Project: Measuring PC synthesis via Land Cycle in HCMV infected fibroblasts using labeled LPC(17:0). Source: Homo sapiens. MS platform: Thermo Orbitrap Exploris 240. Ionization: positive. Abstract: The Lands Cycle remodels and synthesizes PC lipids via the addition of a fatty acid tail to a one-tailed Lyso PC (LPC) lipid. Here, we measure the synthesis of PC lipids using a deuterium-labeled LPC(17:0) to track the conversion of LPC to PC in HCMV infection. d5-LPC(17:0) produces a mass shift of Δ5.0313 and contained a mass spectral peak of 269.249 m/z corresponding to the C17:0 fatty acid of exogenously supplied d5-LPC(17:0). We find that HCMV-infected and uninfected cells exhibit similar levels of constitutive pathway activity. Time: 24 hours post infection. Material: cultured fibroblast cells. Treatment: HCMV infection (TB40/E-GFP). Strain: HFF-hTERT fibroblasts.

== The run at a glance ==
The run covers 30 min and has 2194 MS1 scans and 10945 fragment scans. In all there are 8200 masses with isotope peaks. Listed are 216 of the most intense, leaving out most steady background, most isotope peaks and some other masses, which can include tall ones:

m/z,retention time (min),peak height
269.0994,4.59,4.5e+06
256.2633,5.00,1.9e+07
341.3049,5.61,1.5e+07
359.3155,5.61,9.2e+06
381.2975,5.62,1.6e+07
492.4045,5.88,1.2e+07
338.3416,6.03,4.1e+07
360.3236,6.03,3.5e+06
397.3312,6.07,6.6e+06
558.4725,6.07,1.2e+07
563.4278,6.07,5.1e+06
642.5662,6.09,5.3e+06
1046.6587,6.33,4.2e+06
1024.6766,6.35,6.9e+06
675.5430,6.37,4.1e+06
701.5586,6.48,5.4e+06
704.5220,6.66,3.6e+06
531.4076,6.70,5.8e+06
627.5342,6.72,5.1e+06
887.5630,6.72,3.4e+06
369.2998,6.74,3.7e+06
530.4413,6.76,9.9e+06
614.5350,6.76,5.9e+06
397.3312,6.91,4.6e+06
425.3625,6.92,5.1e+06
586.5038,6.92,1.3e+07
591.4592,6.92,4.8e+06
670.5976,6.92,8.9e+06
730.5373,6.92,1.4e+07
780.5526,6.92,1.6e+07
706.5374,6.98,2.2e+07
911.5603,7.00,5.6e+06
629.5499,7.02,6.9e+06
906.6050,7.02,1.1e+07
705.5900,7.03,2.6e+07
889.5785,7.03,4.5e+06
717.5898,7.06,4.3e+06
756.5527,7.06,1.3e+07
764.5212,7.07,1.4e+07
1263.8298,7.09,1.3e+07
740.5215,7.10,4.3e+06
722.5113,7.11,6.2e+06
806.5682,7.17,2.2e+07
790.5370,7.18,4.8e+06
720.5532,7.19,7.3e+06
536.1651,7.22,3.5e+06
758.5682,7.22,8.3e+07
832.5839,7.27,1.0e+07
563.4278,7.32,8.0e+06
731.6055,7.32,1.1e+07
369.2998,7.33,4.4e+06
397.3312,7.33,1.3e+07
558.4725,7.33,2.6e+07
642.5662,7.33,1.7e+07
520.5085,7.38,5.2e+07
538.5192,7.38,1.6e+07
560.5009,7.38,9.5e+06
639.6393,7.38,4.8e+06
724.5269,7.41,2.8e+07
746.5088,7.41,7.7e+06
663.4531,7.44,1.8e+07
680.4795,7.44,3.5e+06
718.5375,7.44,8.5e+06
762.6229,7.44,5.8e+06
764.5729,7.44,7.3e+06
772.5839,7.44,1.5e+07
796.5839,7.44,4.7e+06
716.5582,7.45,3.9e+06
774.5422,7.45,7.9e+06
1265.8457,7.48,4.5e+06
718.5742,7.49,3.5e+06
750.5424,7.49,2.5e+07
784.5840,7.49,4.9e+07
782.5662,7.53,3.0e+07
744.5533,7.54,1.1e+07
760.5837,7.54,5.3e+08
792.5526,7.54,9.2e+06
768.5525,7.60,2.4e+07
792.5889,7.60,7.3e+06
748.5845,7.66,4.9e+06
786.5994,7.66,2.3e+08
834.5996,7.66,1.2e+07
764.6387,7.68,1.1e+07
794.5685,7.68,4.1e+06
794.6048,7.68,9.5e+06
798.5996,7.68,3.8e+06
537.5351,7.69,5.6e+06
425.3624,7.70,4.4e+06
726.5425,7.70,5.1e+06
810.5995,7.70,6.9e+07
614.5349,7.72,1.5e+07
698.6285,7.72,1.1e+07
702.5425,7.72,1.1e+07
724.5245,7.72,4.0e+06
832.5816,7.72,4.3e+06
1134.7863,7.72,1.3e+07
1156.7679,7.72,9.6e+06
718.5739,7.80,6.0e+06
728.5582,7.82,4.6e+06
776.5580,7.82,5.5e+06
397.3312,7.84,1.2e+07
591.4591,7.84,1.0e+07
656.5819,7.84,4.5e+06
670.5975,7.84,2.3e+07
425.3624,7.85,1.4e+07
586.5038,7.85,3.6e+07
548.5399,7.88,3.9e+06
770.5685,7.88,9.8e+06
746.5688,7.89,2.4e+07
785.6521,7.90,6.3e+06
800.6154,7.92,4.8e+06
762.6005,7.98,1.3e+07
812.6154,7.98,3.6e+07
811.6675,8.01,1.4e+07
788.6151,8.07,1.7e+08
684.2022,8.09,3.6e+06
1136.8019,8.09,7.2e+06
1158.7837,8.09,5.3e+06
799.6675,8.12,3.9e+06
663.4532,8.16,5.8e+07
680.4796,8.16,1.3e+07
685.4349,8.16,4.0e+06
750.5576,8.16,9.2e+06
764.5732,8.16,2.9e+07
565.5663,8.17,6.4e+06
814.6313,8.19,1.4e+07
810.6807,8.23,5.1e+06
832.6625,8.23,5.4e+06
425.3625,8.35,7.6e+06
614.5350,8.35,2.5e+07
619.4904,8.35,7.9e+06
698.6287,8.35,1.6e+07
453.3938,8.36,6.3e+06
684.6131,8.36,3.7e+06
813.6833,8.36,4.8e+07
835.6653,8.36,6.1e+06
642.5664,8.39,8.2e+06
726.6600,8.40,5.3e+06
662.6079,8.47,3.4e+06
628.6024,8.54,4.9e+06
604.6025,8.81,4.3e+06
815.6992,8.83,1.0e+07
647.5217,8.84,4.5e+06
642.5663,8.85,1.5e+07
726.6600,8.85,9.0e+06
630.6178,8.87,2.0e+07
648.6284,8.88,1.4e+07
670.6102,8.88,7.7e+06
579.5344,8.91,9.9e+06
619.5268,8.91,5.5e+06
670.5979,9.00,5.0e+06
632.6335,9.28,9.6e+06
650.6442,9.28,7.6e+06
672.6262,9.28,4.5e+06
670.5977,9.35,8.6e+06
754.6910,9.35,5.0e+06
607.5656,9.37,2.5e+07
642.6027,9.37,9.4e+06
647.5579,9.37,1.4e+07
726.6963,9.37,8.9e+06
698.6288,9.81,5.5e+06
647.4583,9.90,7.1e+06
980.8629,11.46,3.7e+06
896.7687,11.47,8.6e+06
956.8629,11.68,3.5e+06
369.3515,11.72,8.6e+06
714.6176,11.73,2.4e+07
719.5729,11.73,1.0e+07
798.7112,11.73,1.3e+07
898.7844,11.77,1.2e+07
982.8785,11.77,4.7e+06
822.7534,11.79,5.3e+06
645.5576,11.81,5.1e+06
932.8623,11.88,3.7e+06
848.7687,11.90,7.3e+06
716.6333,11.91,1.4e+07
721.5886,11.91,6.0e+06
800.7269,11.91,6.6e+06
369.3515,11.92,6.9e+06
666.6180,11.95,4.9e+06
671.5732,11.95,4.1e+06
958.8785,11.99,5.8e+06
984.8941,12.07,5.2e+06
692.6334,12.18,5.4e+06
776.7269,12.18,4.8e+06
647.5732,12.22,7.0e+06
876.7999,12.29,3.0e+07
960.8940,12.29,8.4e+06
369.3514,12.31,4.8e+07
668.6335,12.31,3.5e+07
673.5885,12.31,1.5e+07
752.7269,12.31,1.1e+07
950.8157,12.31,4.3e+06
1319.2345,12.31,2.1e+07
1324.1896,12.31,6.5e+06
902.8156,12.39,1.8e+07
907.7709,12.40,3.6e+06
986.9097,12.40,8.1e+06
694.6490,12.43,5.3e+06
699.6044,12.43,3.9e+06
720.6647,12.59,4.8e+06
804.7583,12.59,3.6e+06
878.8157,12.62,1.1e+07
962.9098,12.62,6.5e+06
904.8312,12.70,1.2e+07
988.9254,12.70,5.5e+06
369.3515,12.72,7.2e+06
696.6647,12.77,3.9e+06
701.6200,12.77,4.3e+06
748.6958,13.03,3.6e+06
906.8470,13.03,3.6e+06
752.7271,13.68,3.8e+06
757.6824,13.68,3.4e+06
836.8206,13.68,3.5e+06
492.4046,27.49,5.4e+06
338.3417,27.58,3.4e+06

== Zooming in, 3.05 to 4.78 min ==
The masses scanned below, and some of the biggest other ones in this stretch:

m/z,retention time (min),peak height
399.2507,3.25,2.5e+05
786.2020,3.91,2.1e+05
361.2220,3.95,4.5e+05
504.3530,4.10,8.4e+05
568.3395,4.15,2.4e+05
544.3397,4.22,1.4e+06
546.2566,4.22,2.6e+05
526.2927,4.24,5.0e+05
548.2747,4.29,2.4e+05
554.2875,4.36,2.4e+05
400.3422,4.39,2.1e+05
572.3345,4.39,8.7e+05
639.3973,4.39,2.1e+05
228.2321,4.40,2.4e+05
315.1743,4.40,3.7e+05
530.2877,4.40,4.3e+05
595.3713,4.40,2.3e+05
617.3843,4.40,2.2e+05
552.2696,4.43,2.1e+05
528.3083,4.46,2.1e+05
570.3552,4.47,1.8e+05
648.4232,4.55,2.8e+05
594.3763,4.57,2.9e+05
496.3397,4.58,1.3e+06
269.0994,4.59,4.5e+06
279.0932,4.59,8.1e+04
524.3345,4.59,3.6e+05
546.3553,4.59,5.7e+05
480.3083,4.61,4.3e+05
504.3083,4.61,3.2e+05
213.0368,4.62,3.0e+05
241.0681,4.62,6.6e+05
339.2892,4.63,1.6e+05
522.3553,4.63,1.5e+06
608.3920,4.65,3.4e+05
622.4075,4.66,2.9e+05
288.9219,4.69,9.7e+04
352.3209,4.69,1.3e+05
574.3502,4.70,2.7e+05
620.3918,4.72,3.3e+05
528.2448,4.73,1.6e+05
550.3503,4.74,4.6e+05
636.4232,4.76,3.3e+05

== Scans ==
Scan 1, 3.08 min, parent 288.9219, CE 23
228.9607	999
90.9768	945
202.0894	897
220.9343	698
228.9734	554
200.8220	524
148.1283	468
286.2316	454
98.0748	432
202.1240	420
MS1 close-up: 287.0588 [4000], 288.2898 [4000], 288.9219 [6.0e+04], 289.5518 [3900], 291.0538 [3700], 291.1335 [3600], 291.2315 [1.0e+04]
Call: Reads as inorganic or metal-containing ion. A better scan would help confirm this. (p = 0.78)

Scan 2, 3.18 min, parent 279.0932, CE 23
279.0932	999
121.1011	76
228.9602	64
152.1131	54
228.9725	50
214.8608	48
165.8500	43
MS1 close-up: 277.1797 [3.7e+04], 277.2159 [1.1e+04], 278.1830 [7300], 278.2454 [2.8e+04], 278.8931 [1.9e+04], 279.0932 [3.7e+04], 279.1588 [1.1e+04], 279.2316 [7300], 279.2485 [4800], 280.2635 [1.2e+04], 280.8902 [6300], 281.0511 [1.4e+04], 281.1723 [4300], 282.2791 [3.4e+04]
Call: Best ion formula, uncertain: C18H16OP+. The spectrum may be mixed.

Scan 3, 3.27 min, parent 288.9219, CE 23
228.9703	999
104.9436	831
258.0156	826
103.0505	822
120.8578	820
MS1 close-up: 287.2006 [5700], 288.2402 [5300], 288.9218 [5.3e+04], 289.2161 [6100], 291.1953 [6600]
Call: Reads as inorganic or metal-containing ion. (p = 0.65)

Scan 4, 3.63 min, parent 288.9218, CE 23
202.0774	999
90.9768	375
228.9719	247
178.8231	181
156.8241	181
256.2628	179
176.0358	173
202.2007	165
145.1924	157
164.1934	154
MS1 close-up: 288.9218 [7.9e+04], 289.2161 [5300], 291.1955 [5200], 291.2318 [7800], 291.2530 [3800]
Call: Reads as inorganic or metal-containing ion. A better scan would help confirm this. (p = 0.78)

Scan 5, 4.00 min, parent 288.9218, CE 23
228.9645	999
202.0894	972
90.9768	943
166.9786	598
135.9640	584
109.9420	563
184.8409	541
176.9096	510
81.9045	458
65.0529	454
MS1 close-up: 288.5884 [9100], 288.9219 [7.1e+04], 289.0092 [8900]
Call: Reads as inorganic or metal-containing ion. (p = 0.65)

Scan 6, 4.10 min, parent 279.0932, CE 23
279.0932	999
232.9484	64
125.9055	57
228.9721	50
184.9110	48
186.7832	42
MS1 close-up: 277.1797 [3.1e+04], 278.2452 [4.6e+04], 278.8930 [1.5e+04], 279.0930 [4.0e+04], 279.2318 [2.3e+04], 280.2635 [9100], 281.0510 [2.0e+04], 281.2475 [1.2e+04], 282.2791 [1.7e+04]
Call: Best ion formula, uncertain: C18H16OP+. A better scan would help confirm this.

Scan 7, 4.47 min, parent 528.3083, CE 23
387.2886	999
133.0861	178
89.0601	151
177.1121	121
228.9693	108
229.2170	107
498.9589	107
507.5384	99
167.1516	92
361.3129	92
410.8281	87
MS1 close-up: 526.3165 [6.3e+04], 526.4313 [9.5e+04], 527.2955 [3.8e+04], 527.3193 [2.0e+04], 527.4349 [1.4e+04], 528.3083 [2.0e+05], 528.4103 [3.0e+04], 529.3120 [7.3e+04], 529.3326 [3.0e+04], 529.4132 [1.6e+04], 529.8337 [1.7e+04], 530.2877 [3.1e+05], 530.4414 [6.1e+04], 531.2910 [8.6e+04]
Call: [M+H]+ of LPE 22:5, C27H46NO7P (rule-based lipid annotation).

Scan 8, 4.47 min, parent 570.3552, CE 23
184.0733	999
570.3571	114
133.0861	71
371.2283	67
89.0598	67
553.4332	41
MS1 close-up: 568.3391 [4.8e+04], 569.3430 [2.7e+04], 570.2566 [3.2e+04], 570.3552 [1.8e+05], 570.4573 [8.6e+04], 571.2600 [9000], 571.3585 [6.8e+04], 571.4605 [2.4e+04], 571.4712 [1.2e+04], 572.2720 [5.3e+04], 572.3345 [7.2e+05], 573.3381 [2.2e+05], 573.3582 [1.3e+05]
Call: Lipid: LPC 22:5 (C30H52NO7P, [M+H]+). The chain is known only by its carbons and double bonds.

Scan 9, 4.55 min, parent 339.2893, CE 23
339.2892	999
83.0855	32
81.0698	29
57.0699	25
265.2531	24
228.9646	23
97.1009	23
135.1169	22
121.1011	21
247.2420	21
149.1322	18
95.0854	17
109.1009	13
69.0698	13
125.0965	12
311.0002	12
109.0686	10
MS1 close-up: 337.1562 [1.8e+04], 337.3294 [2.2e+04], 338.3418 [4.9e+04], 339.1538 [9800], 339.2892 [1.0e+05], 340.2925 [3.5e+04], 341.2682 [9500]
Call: Assigned ions: 265.2531 C18H33O+, 135.1169 C10H15+, 97.1009 C7H13+, 83.0855 C6H11+, 81.0698 C6H9+, 57.0699 C4H9+. Ion formula C21H39O3+; adduct and structure open. (p = 0.99) Likely class: Glycerolipids. Possibly formed in the source.

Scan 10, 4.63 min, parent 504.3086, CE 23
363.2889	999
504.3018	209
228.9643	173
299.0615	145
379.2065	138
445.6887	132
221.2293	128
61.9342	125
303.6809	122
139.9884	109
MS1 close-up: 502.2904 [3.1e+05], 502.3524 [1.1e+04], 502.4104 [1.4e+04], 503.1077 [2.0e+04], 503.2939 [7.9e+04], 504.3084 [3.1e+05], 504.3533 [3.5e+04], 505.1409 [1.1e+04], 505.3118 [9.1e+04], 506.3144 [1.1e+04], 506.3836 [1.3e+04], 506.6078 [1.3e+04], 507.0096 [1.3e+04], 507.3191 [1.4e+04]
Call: Fragments are those of a lysophosphatidylethanolamine. Mass fits LPE 20:3, C25H46NO7P, as [M+H]+.

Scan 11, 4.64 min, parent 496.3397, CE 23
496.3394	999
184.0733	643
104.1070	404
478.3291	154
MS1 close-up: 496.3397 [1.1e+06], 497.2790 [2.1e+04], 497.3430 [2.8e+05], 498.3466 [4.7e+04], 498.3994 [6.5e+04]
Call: Level 3: LPC 16:0 | C24H50NO7P | [M+H]+.

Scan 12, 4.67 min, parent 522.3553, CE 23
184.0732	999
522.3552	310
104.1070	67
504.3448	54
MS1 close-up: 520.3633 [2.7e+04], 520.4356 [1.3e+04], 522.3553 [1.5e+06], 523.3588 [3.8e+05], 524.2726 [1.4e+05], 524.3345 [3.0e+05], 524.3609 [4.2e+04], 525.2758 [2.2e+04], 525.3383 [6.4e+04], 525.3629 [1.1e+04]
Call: Ion formula C26H53NO7P+; adduct and structure open. (p = 1.00) Likely class: Glycerophospholipids.

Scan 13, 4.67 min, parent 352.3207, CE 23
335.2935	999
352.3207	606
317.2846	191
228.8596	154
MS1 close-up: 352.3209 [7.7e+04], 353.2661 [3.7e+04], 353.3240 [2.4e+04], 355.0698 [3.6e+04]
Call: Assigned product ions: 335.2935 C22H39O2+, 317.2846 C22H37O+. Ion formula C22H42NO2+; adduct and structure open. (p = 0.99)

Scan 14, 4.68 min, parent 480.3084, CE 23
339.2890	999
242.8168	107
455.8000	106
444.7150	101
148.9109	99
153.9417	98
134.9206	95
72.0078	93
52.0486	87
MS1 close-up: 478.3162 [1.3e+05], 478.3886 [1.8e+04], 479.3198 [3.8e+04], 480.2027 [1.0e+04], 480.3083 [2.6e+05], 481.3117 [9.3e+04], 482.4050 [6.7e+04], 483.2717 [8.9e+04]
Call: Lipid: LPE 18:1 (C23H46NO7P, [M+H]+).

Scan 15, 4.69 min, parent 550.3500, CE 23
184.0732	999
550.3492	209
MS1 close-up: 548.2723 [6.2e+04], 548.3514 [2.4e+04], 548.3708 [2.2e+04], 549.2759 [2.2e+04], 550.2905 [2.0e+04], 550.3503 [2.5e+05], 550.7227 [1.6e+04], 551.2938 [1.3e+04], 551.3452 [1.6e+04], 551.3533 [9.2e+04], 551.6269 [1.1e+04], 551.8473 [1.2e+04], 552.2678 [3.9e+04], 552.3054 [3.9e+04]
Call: Ion formula C27H53NO8P+; adduct and structure open. (p = 0.95). Likely class: Glycerophospholipids.
Possible structures (probability):
  10% CCCCCCCCC=CCCCCCCCC(=O)OCC(COP(=O)(O)OCC[N+](C)(C)C)OC=O as [M+H]+
  7% CCCCCCCCC=CCCCCCCCC(=O)OC(COC=O)COP(=O)(O)OCC[N+](C)(C)C as [M]+
  83% not listed

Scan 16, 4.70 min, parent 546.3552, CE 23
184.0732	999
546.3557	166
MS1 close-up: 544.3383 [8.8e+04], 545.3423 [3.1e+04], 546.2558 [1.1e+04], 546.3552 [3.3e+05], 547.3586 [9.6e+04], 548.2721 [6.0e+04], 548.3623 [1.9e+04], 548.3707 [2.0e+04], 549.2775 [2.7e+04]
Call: Lipid: LPC 20:3 (C28H52NO7P, [M+H]+).

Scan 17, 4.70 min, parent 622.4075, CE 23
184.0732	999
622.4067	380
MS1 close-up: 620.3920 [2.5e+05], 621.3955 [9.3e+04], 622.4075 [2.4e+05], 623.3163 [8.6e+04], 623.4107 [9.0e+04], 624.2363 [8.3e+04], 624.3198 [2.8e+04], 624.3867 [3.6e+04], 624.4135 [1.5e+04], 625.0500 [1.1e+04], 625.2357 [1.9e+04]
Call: Ion formula C31H61NO9P+; adduct and structure open. (p = 0.97) Likely class: Glycerophospholipids.

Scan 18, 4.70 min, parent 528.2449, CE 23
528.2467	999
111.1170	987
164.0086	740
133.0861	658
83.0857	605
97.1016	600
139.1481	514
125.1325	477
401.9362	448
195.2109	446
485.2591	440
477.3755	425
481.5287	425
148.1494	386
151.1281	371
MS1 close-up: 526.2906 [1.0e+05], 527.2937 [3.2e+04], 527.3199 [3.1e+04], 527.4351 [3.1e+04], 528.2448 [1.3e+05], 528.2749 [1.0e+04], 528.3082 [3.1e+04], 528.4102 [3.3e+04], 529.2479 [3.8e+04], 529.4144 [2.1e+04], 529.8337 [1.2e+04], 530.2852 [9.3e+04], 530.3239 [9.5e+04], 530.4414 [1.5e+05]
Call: Best ion formula, uncertain: C22H45KNNaO7P+. Another ion of the same compound would help confirm this. (p = 0.58)

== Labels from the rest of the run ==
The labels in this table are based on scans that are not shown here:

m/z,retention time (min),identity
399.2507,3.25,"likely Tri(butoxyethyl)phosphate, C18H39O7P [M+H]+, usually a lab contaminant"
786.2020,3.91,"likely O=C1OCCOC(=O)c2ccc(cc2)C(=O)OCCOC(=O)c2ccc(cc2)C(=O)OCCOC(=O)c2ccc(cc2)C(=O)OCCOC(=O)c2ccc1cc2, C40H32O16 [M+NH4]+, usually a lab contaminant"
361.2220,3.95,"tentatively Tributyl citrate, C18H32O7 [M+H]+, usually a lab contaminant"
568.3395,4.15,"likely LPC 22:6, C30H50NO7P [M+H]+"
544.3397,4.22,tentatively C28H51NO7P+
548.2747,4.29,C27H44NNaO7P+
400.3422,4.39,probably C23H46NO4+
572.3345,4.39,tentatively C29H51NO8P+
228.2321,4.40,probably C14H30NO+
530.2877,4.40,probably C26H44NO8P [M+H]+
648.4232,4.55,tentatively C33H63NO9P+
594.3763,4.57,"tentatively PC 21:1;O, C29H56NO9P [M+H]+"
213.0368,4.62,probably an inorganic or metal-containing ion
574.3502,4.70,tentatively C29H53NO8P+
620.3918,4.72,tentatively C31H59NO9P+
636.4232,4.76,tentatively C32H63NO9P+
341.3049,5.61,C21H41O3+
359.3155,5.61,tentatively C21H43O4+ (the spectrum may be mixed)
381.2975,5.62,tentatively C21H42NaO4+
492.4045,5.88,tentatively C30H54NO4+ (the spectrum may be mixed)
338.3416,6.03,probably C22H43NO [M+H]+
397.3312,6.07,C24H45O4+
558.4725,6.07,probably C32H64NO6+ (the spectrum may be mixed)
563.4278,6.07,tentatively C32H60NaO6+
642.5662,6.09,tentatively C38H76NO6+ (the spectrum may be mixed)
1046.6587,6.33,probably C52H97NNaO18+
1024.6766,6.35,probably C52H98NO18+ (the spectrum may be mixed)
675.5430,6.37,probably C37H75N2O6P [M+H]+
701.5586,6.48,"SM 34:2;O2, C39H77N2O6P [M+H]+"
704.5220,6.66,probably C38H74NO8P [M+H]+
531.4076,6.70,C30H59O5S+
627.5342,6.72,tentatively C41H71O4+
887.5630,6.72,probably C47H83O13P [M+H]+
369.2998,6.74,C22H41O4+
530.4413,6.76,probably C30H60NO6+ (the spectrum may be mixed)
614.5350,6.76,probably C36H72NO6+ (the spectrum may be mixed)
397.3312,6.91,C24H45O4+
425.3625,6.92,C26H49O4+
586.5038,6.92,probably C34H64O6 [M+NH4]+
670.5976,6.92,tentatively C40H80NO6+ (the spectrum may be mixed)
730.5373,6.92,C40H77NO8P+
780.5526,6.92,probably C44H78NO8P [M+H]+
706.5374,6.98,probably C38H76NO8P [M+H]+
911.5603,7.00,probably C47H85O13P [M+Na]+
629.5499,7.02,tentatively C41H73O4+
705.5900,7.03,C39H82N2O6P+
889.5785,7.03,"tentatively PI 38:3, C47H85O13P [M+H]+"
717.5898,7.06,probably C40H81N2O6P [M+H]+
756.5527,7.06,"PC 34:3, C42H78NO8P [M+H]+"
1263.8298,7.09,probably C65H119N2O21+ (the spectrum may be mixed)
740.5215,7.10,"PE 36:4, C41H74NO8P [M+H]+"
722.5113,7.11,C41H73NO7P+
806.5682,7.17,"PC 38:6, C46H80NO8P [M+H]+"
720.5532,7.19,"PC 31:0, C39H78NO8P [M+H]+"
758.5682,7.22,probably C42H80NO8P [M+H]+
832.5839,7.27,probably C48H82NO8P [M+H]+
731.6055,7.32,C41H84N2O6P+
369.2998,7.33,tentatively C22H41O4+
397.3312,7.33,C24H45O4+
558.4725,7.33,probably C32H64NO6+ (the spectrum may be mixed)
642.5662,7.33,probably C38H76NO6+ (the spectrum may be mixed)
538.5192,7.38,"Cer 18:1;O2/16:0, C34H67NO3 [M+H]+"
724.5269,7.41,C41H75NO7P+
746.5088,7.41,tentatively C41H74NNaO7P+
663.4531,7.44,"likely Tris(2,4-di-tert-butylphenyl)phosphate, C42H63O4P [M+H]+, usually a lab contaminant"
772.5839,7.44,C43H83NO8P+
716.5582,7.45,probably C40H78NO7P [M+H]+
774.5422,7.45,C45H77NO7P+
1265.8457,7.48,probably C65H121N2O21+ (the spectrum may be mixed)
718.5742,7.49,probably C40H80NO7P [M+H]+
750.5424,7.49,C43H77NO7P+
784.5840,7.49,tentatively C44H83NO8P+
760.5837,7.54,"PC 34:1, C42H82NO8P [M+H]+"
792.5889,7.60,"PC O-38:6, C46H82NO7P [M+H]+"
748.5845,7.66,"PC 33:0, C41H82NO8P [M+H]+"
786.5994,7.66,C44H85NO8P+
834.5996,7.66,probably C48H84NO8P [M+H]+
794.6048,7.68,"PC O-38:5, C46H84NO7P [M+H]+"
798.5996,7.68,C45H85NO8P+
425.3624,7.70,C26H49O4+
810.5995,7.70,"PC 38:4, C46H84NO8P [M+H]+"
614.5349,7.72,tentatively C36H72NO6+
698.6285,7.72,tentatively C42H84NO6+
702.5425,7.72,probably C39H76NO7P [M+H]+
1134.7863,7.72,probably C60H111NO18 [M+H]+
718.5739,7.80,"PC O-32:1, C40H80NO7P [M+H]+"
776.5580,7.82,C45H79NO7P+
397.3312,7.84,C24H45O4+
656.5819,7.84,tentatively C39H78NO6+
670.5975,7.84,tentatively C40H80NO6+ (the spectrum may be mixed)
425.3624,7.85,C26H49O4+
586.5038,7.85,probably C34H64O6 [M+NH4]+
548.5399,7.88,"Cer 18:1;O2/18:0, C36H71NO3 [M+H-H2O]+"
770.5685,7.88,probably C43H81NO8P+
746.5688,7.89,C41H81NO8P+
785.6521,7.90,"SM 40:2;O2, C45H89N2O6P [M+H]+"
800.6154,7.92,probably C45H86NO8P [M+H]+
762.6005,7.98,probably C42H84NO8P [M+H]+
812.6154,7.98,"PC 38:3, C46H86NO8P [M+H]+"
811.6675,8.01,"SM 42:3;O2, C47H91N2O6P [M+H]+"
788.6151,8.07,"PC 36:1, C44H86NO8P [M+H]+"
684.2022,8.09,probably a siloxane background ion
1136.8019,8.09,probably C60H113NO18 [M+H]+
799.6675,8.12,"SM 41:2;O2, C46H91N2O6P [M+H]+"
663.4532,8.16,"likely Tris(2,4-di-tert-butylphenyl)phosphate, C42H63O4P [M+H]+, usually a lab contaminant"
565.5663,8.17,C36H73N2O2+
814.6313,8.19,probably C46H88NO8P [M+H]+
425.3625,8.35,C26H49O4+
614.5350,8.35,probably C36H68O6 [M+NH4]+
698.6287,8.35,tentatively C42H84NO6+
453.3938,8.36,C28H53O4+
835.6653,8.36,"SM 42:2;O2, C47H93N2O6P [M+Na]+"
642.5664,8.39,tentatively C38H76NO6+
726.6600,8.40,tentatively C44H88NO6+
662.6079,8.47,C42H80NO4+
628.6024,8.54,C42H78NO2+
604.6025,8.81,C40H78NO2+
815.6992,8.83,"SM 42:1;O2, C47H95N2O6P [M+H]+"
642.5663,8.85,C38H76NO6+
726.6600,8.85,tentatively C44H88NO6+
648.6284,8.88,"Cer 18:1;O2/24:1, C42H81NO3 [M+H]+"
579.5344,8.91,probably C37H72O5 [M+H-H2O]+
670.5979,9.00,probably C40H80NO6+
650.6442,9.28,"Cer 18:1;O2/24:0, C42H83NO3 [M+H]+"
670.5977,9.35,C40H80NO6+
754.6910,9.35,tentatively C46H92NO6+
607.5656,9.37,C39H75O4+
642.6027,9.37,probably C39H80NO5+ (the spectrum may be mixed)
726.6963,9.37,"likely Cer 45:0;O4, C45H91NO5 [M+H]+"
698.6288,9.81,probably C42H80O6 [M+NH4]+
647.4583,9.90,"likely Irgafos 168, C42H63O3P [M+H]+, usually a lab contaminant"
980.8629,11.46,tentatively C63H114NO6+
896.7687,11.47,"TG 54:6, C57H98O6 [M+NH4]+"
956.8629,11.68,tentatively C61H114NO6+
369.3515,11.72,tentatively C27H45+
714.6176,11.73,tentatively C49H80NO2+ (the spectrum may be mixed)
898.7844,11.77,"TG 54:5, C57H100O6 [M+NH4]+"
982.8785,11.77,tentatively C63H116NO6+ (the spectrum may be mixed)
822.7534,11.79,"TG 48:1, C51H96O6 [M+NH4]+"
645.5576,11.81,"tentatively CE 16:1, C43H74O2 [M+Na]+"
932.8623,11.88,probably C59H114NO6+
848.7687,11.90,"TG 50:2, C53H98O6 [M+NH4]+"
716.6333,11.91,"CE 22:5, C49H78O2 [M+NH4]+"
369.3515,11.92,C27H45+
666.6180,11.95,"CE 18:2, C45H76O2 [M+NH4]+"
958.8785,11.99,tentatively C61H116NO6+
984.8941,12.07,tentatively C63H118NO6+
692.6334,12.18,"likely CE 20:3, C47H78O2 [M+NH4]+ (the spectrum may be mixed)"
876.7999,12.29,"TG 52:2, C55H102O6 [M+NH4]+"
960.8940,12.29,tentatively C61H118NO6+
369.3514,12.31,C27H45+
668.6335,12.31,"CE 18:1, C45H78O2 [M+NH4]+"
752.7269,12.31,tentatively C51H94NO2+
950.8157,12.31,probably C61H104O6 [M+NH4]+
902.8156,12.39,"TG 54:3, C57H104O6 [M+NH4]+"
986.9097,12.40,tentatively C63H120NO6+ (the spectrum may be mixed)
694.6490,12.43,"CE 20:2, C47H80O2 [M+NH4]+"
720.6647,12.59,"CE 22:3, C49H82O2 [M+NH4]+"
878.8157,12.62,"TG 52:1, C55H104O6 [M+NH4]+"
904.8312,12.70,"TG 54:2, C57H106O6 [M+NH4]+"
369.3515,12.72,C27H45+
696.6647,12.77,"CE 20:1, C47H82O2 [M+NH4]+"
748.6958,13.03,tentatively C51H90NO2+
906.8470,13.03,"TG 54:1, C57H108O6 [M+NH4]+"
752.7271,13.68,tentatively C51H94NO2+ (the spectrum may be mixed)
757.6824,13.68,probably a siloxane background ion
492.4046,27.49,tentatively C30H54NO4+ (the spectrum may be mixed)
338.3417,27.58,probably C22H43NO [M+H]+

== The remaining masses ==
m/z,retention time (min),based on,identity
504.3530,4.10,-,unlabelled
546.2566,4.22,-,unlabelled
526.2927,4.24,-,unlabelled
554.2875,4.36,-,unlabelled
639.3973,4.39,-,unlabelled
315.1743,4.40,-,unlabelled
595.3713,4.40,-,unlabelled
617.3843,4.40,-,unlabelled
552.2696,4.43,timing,probably [M+Na]+ of the molecule that gives 530.2877 (C26H44NO8P)
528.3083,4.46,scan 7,"LPE 22:5, C27H46NO7P [M+H]+"
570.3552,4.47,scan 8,"LPC 22:5, C30H52NO7P [M+H]+"
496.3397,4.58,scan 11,"LPC 16:0, C24H50NO7P [M+H]+"
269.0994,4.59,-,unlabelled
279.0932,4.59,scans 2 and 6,tentatively C18H16OP+ (the spectrum may be mixed)
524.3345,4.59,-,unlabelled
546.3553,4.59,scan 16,"LPC 20:3, C28H52NO7P [M+H]+"
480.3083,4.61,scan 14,"LPE 18:1, C23H46NO7P [M+H]+"
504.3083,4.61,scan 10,"LPE 20:3, C25H46NO7P [M+H]+"
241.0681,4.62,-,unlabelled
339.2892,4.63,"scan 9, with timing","C21H39O3+, probably an in-source fragment of the molecule that gives 480.3083 (LPE 18:1)"
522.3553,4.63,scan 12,C26H53NO7P+
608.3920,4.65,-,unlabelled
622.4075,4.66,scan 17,C31H61NO9P+
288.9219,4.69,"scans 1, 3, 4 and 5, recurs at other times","probably an inorganic or metal-containing ion (perhaps background, or a peak's tail)"
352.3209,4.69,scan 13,C22H42NO2+
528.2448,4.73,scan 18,tentatively C22H45KNNaO7P+
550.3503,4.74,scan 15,C27H53NO8P+
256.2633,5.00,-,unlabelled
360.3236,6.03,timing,probably [M+Na]+ of the molecule that gives 338.3416 (C22H43NO)
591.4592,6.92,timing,probably [M+Na]+ of the molecule that gives 586.5038 (C34H64O6)
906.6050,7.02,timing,probably [M+NH4]+ of the molecule that gives 889.5785 (tentatively PI 38:3)
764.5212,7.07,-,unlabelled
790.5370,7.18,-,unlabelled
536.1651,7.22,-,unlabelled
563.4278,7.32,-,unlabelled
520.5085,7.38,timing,probably [M+H-H2O]+ of the molecule that gives 538.5192 (Cer 18:1;O2/16:0)
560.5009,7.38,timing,probably [M+Na]+ of the molecule that gives 538.5192 (Cer 18:1;O2/16:0)
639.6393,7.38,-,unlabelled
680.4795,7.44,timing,"probably [M+NH4]+ of the molecule that gives 663.4531 (likely Tris(2,4-di-tert-butylphenyl)phosphate), usually a lab contaminant"
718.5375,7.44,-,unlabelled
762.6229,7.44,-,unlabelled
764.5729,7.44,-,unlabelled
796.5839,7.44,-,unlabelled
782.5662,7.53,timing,probably [M+Na]+ of the molecule that gives 760.5837 (PC 34:1)
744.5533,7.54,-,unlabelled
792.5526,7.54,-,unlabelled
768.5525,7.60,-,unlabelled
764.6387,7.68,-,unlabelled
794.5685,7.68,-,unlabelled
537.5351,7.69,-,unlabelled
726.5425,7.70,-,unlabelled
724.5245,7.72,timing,probably [M+Na]+ of the molecule that gives 702.5425 (C39H76NO7P)
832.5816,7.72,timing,probably [M+Na]+ of the molecule that gives 810.5995 (PC 38:4)
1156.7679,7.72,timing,probably [M+Na]+ of the molecule that gives 1134.7863 (C60H111NO18)
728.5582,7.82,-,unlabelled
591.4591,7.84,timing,probably [M+Na]+ of the molecule that gives 586.5038 (C34H64O6)
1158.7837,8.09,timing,probably [M+Na]+ of the molecule that gives 1136.8019 (C60H113NO18)
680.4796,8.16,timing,"probably [M+NH4]+ of the molecule that gives 663.4532 (likely Tris(2,4-di-tert-butylphenyl)phosphate), usually a lab contaminant"
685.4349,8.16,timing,"probably [M+Na]+ of the molecule that gives 663.4532 (likely Tris(2,4-di-tert-butylphenyl)phosphate), usually a lab contaminant"
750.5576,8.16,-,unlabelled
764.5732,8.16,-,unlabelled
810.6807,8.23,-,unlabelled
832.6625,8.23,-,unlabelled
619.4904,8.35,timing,probably [M+Na]+ of the molecule that gives 614.5350 (C36H68O6)
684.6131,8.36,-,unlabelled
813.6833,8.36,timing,probably [M+H]+ of the molecule that gives 835.6653 (SM 42:2;O2)
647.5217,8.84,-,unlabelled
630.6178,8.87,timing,probably [M+H-H2O]+ of the molecule that gives 648.6284 (Cer 18:1;O2/24:1)
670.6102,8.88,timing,probably [M+Na]+ of the molecule that gives 648.6284 (Cer 18:1;O2/24:1)
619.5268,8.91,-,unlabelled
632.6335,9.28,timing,probably [M+H-H2O]+ of the molecule that gives 650.6442 (Cer 18:1;O2/24:0)
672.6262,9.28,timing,probably [M+Na]+ of the molecule that gives 650.6442 (Cer 18:1;O2/24:0)
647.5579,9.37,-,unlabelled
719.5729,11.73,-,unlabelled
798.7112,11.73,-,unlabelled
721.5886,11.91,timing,probably [M+Na]+ of the molecule that gives 716.6333 (CE 22:5)
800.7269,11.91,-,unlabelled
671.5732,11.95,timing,probably [M+Na]+ of the molecule that gives 666.6180 (CE 18:2)
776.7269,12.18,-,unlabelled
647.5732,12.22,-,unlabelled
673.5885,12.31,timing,probably [M+Na]+ of the molecule that gives 668.6335 (CE 18:1)
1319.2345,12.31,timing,probably [2M+NH4]+ of the molecule that gives 668.6335 (CE 18:1)
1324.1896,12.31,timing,probably [2M+Na]+ of the molecule that gives 668.6335 (CE 18:1)
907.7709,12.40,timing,probably [M+Na]+ of the molecule that gives 902.8156 (TG 54:3)
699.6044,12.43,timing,probably [M+Na]+ of the molecule that gives 694.6490 (CE 20:2)
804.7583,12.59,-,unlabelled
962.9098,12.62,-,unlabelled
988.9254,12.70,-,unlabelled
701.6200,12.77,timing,probably [M+Na]+ of the molecule that gives 696.6647 (CE 20:1)
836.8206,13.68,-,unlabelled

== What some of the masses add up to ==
- At 4.40 min, 2 masses probably come from one molecule, C26H44NO8P: 530.2877 [M+H]+ and 552.2696 [M+Na]+.
- At 4.61 min, 2 masses probably come from one molecule, LPE 18:1 (C23H46NO7P): 480.3083 [M+H]+ and 339.2892 fragment.
- At 6.03 min, 2 masses probably come from one molecule, C22H43NO: 338.3416 [M+H]+ and 360.3236 [M+Na]+.
- At 6.92 min, 2 masses probably come from one molecule, C34H64O6: 586.5038 [M+NH4]+ and 591.4592 [M+Na]+.
- At 7.03 min, 2 masses probably come from one molecule, tentatively PI 38:3 (C47H85O13P): 889.5785 [M+H]+ and 906.6050 [M+NH4]+.
- At 7.38 min, 3 masses probably come from one molecule, Cer 18:1;O2/16:0 (C34H67NO3): 538.5192 [M+H]+, 560.5009 [M+Na]+ and 520.5085 [M+H-H2O]+.
- At 7.44 min, 2 masses probably come from one molecule, likely Tris(2,4-di-tert-butylphenyl)phosphate (C42H63O4P), usually a lab contaminant: 663.4531 [M+H]+ and 680.4795 [M+NH4]+.
- At 7.54 min, 2 masses probably come from one molecule, PC 34:1 (C42H82NO8P): 760.5837 [M+H]+ and 782.5662 [M+Na]+.
- At 7.70 min, 2 masses probably come from one molecule, PC 38:4 (C46H84NO8P): 810.5995 [M+H]+ and 832.5816 [M+Na]+.
- At 7.72 min, 2 masses probably come from one molecule, C60H111NO18: 1134.7863 [M+H]+ and 1156.7679 [M+Na]+.
- At 7.72 min, 2 masses probably come from one molecule, C39H76NO7P: 702.5425 [M+H]+ and 724.5245 [M+Na]+.
- At 7.85 min, 2 masses probably come from one molecule, C34H64O6: 586.5038 [M+NH4]+ and 591.4591 [M+Na]+.
- At 8.09 min, 2 masses probably come from one molecule, C60H113NO18: 1136.8019 [M+H]+ and 1158.7837 [M+Na]+.
- At 8.16 min, 3 masses probably come from one molecule, likely Tris(2,4-di-tert-butylphenyl)phosphate (C42H63O4P), usually a lab contaminant: 663.4532 [M+H]+, 685.4349 [M+Na]+ and 680.4796 [M+NH4]+.
- At 8.35 min, 2 masses probably come from one molecule, C36H68O6: 614.5350 [M+NH4]+ and 619.4904 [M+Na]+.
- At 8.36 min, 2 masses probably come from one molecule, SM 42:2;O2 (C47H93N2O6P): 835.6653 [M+Na]+ and 813.6833 [M+H]+.
- At 8.88 min, 3 masses probably come from one molecule, Cer 18:1;O2/24:1 (C42H81NO3): 648.6284 [M+H]+, 670.6102 [M+Na]+ and 630.6178 [M+H-H2O]+.
- At 9.28 min, 3 masses probably come from one molecule, Cer 18:1;O2/24:0 (C42H83NO3): 650.6442 [M+H]+, 672.6262 [M+Na]+ and 632.6335 [M+H-H2O]+.
- At 11.91 min, 2 masses probably come from one molecule, CE 22:5 (C49H78O2): 716.6333 [M+NH4]+ and 721.5886 [M+Na]+.
- At 11.95 min, 2 masses probably come from one molecule, CE 18:2 (C45H76O2): 666.6180 [M+NH4]+ and 671.5732 [M+Na]+.
- At 12.31 min, 4 masses probably come from one molecule, CE 18:1 (C45H78O2): 668.6335 [M+NH4]+, 673.5885 [M+Na]+, 1324.1896 [2M+Na]+ and 1319.2345 [2M+NH4]+.
- At 12.39 min, 2 masses probably come from one molecule, TG 54:3 (C57H104O6): 902.8156 [M+NH4]+ and 907.7709 [M+Na]+.
- At 12.43 min, 2 masses probably come from one molecule, CE 20:2 (C47H80O2): 694.6490 [M+NH4]+ and 699.6044 [M+Na]+.
- At 12.77 min, 2 masses probably come from one molecule, CE 20:1 (C47H82O2): 696.6647 [M+NH4]+ and 701.6200 [M+Na]+.